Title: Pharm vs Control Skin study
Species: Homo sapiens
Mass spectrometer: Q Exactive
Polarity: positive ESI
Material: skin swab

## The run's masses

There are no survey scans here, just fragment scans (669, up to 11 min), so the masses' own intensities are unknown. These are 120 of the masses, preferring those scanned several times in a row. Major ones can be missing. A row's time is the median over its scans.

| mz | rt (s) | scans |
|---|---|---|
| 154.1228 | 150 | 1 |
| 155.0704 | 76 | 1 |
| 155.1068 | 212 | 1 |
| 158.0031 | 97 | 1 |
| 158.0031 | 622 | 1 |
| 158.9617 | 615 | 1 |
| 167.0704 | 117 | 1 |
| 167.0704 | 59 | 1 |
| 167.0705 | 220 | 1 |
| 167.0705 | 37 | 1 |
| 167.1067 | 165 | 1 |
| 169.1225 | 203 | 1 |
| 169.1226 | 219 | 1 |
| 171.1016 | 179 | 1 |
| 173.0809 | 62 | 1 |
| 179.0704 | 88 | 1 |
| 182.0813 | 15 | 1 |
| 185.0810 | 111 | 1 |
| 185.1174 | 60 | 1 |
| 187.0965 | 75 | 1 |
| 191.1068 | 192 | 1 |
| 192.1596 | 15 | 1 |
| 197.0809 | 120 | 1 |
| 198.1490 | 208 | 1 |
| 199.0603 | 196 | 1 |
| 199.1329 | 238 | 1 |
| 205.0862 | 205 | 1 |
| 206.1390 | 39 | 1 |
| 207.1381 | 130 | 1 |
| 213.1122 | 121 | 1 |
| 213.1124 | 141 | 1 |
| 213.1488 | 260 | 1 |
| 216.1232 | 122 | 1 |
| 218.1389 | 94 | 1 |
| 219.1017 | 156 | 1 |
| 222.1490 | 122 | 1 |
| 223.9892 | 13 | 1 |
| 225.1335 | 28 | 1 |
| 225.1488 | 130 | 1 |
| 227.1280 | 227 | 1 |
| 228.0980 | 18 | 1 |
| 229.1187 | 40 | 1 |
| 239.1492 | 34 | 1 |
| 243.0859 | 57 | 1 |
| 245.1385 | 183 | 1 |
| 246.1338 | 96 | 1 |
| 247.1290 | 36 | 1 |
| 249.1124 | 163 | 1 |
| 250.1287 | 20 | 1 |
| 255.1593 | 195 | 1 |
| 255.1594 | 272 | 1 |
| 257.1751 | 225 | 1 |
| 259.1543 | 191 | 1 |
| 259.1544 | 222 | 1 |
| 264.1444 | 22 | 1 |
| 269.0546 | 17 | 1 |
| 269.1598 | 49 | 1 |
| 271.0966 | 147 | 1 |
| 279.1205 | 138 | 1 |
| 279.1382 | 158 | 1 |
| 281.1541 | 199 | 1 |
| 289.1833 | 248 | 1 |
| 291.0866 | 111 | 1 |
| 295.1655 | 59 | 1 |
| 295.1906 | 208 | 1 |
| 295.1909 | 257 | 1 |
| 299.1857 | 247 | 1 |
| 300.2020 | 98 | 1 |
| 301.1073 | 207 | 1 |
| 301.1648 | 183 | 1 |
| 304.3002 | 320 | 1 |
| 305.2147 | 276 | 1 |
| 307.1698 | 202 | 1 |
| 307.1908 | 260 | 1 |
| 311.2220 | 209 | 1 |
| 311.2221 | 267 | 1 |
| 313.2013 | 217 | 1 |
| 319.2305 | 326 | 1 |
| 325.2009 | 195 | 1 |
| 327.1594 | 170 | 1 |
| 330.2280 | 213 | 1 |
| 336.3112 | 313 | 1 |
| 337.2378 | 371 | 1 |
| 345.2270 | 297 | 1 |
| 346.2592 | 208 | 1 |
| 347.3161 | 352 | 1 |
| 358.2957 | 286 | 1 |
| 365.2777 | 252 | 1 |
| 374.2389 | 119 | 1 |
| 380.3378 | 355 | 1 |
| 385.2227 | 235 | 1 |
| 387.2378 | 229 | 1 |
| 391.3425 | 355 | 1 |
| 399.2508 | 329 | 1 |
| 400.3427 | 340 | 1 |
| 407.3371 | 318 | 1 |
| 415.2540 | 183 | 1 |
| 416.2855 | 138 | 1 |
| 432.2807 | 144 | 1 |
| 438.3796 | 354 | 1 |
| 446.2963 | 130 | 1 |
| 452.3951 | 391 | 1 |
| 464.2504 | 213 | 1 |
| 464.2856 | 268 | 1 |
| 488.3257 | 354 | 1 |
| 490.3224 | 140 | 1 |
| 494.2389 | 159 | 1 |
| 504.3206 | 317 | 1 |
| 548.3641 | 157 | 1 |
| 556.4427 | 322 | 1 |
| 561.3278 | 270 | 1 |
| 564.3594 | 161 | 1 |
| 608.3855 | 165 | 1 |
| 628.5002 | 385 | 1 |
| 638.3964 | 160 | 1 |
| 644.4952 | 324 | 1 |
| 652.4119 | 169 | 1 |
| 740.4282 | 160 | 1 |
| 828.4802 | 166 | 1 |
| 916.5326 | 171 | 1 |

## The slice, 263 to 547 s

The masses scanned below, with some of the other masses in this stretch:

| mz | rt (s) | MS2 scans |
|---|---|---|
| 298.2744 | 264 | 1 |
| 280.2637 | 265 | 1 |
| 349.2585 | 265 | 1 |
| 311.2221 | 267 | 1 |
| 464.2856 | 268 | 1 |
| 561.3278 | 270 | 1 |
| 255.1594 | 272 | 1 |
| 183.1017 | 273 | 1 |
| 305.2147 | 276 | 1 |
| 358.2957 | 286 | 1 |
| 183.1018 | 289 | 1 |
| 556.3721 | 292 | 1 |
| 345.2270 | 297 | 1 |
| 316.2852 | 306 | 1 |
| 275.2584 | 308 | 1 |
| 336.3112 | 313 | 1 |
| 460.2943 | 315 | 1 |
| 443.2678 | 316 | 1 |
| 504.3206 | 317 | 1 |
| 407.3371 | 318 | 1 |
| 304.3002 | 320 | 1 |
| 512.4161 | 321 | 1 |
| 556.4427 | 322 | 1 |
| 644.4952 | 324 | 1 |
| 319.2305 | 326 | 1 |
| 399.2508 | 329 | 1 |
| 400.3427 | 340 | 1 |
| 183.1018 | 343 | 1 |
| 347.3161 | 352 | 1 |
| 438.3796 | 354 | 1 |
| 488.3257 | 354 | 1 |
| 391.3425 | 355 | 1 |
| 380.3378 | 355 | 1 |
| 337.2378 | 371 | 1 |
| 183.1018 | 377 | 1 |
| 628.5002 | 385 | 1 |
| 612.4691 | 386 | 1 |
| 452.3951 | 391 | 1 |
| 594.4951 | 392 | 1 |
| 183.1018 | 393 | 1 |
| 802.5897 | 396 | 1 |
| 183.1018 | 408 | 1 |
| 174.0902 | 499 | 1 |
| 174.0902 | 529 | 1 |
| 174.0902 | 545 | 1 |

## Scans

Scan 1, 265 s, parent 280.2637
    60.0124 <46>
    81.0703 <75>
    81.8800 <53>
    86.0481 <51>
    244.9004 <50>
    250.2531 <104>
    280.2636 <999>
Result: Ion C18H34NO+, likely [M+H]+ of C18H33NO; structure open.

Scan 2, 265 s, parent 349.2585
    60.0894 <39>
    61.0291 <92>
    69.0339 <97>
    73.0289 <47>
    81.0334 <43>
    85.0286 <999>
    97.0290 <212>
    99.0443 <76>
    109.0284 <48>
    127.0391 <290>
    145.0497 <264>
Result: [M+H]+ of C18H36O6; a weak lead is Lauryl glucoside, CCCCCCCCCCCCOC1OC(CO)C(O)C(O)C1O or something close to it. Estimated probability 0.58. Likely class: Fatty Acyls.
Assigned peaks: 145.0497 C6H9O4+; 127.0391 C6H7O3+; 109.0284 C6H5O2+; 99.0443 C5H7O2+; 97.0290 C5H5O2+; 85.0286 C4H5O2+; 81.0334 C5H5O+; 73.0289 C3H5O2+; 69.0339 C4H5O+; 61.0291 C2H5O2+

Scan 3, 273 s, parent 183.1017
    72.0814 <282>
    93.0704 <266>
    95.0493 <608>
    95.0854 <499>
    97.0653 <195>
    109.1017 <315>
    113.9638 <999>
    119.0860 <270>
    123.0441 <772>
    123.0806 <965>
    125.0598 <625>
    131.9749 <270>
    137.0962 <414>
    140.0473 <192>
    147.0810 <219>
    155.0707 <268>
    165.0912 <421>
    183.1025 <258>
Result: Ion C10H15O3+, likely [M+H]+ of C10H14O3; structure open. Estimated probability 0.82.
Assigned peaks: 183.1025 precursor; 165.0912 C10H13O2+; 155.0707 C8H11O3+; 147.0810 C10H11O+; 140.0473 C7H8O3+•; 137.0962 C9H13O+; 125.0598 C7H9O2+; 123.0806 C8H11O+; 123.0441 C7H7O2+; 119.0860 C9H11+; 109.1017 C8H13+; 97.0653 C6H9O+; 95.0854 C7H11+; 95.0493 C6H7O+; 93.0704 C7H9+

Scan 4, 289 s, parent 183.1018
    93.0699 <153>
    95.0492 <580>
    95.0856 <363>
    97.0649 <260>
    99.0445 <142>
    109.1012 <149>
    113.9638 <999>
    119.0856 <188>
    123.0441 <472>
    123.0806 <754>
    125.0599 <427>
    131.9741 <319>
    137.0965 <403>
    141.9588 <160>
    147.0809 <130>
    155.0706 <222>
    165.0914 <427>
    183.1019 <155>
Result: Ion C10H15O3+, likely [M+H]+ of C10H14O3; structure open. Estimated probability 0.80.
Assigned peaks: 183.1019 precursor; 165.0914 C10H13O2+; 155.0706 C8H11O3+; 147.0809 C10H11O+; 137.0965 C9H13O+; 125.0599 C7H9O2+; 123.0806 C8H11O+; 123.0441 C7H7O2+; 119.0856 C9H11+; 109.1012 C8H13+; 99.0445 C5H7O2+; 97.0649 C6H9O+; 95.0856 C7H11+; 95.0492 C6H7O+; 93.0699 C7H9+

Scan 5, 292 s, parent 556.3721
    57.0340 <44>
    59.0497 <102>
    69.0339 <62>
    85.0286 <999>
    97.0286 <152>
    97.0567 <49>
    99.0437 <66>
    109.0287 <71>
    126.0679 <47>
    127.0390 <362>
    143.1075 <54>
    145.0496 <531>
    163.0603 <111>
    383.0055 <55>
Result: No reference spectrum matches. No confident formula. By mass alone: 163.0603 C6H11O5+, 145.0496 C6H9O4+, 127.0390 C6H7O3+, 109.0287 C6H5O2+, 99.0437 C5H7O2+, 97.0286 C5H5O2+, 85.0286 C4H5O2+, 69.0339 C4H5O+, 59.0497 C3H7O+.

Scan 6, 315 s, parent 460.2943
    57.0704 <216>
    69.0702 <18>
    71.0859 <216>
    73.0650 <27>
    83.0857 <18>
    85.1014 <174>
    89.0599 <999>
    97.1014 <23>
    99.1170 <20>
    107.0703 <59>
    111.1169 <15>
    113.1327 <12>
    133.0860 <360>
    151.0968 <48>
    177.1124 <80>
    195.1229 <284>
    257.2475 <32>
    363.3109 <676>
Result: Likely CCCCCCCCCCCCOCCOCCOCCOCCOS(=O)(=O)O or a close isomer (C20H42O8S, [M+NH4]+). Estimated probability 0.74. Likely class: Organic sulfuric acids and derivatives.
Assigned peaks: 363.3109 C20H43O5+; 195.1229 C8H19O5+; 177.1124 C8H17O4+; 151.0968 C6H15O4+; 133.0860 C6H13O3+; 107.0703 C4H11O3+; 89.0599 C4H9O2+; 85.1014 C6H13+; 71.0859 C5H11+; 57.0704 C4H9+

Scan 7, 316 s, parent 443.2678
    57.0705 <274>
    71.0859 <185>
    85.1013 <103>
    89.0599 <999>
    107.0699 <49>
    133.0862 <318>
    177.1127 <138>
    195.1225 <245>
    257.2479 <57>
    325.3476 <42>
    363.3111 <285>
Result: Elutes with scan 6, and together they fit one molecule, C20H42O8S, as [M+NH4]+ there and [M+H]+ here. [M+H]+ of C20H42O8S; a weak lead is CCCCCCCCCCCCOCCOCCOCCOCCOS(=O)(=O)O or something close to it. Estimated probability 0.52. Likely class: Organic sulfuric acids and derivatives.
Assigned peaks: 363.3111 C20H43O5+; 257.2479 C16H33O2+; 195.1225 C8H19O5+; 177.1127 C8H17O4+; 133.0862 C6H13O3+; 107.0699 C4H11O3+; 89.0599 C4H9O2+; 85.1013 C6H13+; 71.0859 C5H11+; 57.0705 C4H9+

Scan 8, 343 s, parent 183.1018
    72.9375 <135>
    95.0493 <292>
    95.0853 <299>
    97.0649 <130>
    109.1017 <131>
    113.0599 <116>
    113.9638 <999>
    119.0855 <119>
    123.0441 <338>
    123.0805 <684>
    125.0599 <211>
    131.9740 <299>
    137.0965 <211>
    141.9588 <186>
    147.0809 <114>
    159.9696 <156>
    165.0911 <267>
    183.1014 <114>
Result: Ion C10H15O3+, likely [M+H]+ of C10H14O3; structure open. Estimated probability 0.81.
Assigned peaks: 183.1014 precursor; 165.0911 C10H13O2+; 147.0809 C10H11O+; 137.0965 C9H13O+; 125.0599 C7H9O2+; 123.0805 C8H11O+; 123.0441 C7H7O2+; 119.0855 C9H11+; 113.0599 C6H9O2+; 109.1017 C8H13+; 97.0649 C6H9O+; 95.0853 C7H11+; 95.0493 C6H7O+

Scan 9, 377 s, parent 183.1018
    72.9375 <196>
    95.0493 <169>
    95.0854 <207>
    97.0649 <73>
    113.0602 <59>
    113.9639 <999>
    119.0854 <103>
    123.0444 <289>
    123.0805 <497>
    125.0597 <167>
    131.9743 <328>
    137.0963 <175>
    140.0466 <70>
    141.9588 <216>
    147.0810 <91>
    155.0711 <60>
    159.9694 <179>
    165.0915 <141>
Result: Ion C10H15O3+, likely [M+H]+ of C10H14O3; structure open. Much of the strong signal is not assigned to this ion.

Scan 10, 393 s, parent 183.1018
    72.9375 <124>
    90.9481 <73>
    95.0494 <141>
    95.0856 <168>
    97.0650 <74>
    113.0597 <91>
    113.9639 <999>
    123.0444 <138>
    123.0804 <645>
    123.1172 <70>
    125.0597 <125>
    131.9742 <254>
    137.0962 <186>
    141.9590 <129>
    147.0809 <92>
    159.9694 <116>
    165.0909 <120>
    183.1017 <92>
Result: Ion C10H15O3+, likely [M+H]+ of C10H14O3; structure open. Much of the strong signal is not assigned to this ion.

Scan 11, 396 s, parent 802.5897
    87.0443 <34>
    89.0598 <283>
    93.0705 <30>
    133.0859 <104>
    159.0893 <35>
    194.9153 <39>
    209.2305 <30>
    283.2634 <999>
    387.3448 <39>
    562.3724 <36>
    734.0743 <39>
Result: Likely CCCCCCCCCCCCCCCC(=O)OCCOCCOCCOCCOCCOCCOCCOCCOCCOCCOCCOCCO or a close isomer (C40H80O14, [M+NH4]+). Estimated probability 0.71.
Assigned peaks: 283.2634 C18H35O2+; 133.0859 C6H13O3+; 89.0598 C4H9O2+

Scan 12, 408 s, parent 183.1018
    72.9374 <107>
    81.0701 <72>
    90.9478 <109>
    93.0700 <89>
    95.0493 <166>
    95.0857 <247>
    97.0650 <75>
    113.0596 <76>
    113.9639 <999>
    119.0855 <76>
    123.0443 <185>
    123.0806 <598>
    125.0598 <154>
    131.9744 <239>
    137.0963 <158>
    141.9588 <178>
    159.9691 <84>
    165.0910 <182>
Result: Ion C10H15O3+, likely [M+H]+ of C10H14O3; structure open. Estimated probability 0.81.
Assigned peaks: 165.0910 C10H13O2+; 137.0963 C9H13O+; 125.0598 C7H9O2+; 123.0806 C8H11O+; 123.0443 C7H7O2+; 119.0855 C9H11+; 113.0596 C6H9O2+; 97.0650 C6H9O+; 95.0857 C7H11+; 95.0493 C6H7O+; 93.0700 C7H9+; 81.0701 C6H9+

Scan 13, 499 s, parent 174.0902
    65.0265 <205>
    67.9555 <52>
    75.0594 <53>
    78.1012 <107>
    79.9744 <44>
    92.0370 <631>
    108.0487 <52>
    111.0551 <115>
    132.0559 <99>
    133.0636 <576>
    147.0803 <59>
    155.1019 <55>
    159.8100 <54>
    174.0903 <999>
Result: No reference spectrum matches. No confident formula. By mass alone: 147.0803 C10H11O+, 132.0559 C7H6N3+.

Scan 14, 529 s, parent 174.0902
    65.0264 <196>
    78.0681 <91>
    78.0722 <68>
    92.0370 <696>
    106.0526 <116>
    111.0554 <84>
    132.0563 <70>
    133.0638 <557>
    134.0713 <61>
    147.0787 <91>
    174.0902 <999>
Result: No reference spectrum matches. No confident formula. Mass differences fit HCN to 147.0787. By mass alone: 134.0713 C7H8N3+.

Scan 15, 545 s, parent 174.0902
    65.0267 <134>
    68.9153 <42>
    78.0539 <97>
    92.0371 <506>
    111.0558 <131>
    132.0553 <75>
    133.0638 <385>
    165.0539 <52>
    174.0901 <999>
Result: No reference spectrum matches. No confident formula. By mass alone: 132.0553 C7H6N3+.

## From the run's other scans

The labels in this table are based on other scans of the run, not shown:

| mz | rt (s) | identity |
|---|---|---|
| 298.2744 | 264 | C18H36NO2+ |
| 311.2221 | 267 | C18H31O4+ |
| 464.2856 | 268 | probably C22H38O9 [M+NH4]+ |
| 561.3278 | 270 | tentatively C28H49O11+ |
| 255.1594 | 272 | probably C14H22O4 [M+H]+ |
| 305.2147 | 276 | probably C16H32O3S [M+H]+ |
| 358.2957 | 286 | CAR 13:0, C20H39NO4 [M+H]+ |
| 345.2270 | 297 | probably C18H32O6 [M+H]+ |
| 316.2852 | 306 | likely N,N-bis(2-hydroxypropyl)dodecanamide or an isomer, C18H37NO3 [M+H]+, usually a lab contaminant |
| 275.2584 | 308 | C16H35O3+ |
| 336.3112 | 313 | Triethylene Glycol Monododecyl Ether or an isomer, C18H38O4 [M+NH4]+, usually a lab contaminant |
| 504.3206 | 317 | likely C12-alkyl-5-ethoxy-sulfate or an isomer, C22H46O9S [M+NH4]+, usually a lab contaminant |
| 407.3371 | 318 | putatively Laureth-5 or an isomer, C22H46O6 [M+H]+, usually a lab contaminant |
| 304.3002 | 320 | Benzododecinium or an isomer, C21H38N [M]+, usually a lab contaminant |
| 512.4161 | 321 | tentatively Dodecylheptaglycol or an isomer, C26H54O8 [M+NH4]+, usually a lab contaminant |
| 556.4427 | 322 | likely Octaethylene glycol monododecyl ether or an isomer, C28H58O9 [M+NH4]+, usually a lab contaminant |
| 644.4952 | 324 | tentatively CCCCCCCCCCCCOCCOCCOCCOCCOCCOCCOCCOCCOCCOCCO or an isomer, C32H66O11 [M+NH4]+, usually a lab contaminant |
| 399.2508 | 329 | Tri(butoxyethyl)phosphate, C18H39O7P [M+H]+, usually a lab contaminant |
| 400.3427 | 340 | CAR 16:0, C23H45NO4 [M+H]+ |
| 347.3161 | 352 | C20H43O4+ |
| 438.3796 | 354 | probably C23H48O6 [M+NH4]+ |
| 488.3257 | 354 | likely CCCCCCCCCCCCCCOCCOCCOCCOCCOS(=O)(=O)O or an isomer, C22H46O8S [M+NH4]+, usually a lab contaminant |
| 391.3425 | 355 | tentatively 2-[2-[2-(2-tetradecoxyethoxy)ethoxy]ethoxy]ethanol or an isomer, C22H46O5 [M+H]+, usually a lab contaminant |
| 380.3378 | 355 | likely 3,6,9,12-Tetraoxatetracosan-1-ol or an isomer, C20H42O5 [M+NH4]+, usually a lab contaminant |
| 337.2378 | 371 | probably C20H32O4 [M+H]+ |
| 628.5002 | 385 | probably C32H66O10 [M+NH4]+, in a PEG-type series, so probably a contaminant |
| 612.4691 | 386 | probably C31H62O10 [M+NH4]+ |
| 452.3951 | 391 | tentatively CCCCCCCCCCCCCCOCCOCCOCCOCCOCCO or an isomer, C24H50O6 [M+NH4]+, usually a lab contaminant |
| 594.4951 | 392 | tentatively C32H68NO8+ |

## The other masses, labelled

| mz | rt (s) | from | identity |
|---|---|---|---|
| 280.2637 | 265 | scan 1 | probably C18H33NO [M+H]+ |
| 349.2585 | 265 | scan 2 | tentatively Lauryl glucoside or an isomer, C18H36O6 [M+H]+, usually a lab contaminant |
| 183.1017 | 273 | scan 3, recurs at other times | probably C10H14O3 [M+H]+ (perhaps background, or a peak's tail) |
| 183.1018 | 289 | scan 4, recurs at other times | probably C10H14O3 [M+H]+ (perhaps background, or a peak's tail) |
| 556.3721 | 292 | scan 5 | no label |
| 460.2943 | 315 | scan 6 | likely CCCCCCCCCCCCOCCOCCOCCOCCOS(=O)(=O)O or an isomer, C20H42O8S [M+NH4]+, usually a lab contaminant |
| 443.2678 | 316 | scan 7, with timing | probably [M+H]+ of the molecule that gives 460.2943 (likely CCCCCCCCCCCCOCCOCCOCCOCCOS(=O)(=O)O or an isomer), usually a lab contaminant |
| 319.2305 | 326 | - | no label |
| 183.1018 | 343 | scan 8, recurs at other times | probably C10H14O3 [M+H]+ (perhaps background, or a peak's tail) |
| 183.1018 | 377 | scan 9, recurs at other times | probably C10H14O3 [M+H]+ (the spectrum may be mixed) (perhaps background, or a peak's tail) |
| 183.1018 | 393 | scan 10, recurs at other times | probably C10H14O3 [M+H]+ (the spectrum may be mixed) (perhaps background, or a peak's tail) |
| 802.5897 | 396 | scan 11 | likely CCCCCCCCCCCCCCCC(=O)OCCOCCOCCOCCOCCOCCOCCOCCOCCOCCOCCOCCO or an isomer, C40H80O14 [M+NH4]+, usually a lab contaminant |
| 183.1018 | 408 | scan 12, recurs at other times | probably C10H14O3 [M+H]+ (perhaps background, or a peak's tail) |
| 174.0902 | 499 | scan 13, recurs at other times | no label (perhaps background, or a peak's tail) |
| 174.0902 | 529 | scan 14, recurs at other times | no label (perhaps background, or a peak's tail) |
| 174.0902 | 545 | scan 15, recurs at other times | no label (perhaps background, or a peak's tail) |

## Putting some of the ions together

- At 315 s, 2 masses probably come from one molecule, likely CCCCCCCCCCCCOCCOCCOCCOCCOS(=O)(=O)O or an isomer (C20H42O8S), usually a lab contaminant: 460.2943 [M+NH4]+ and 443.2678 [M+H]+.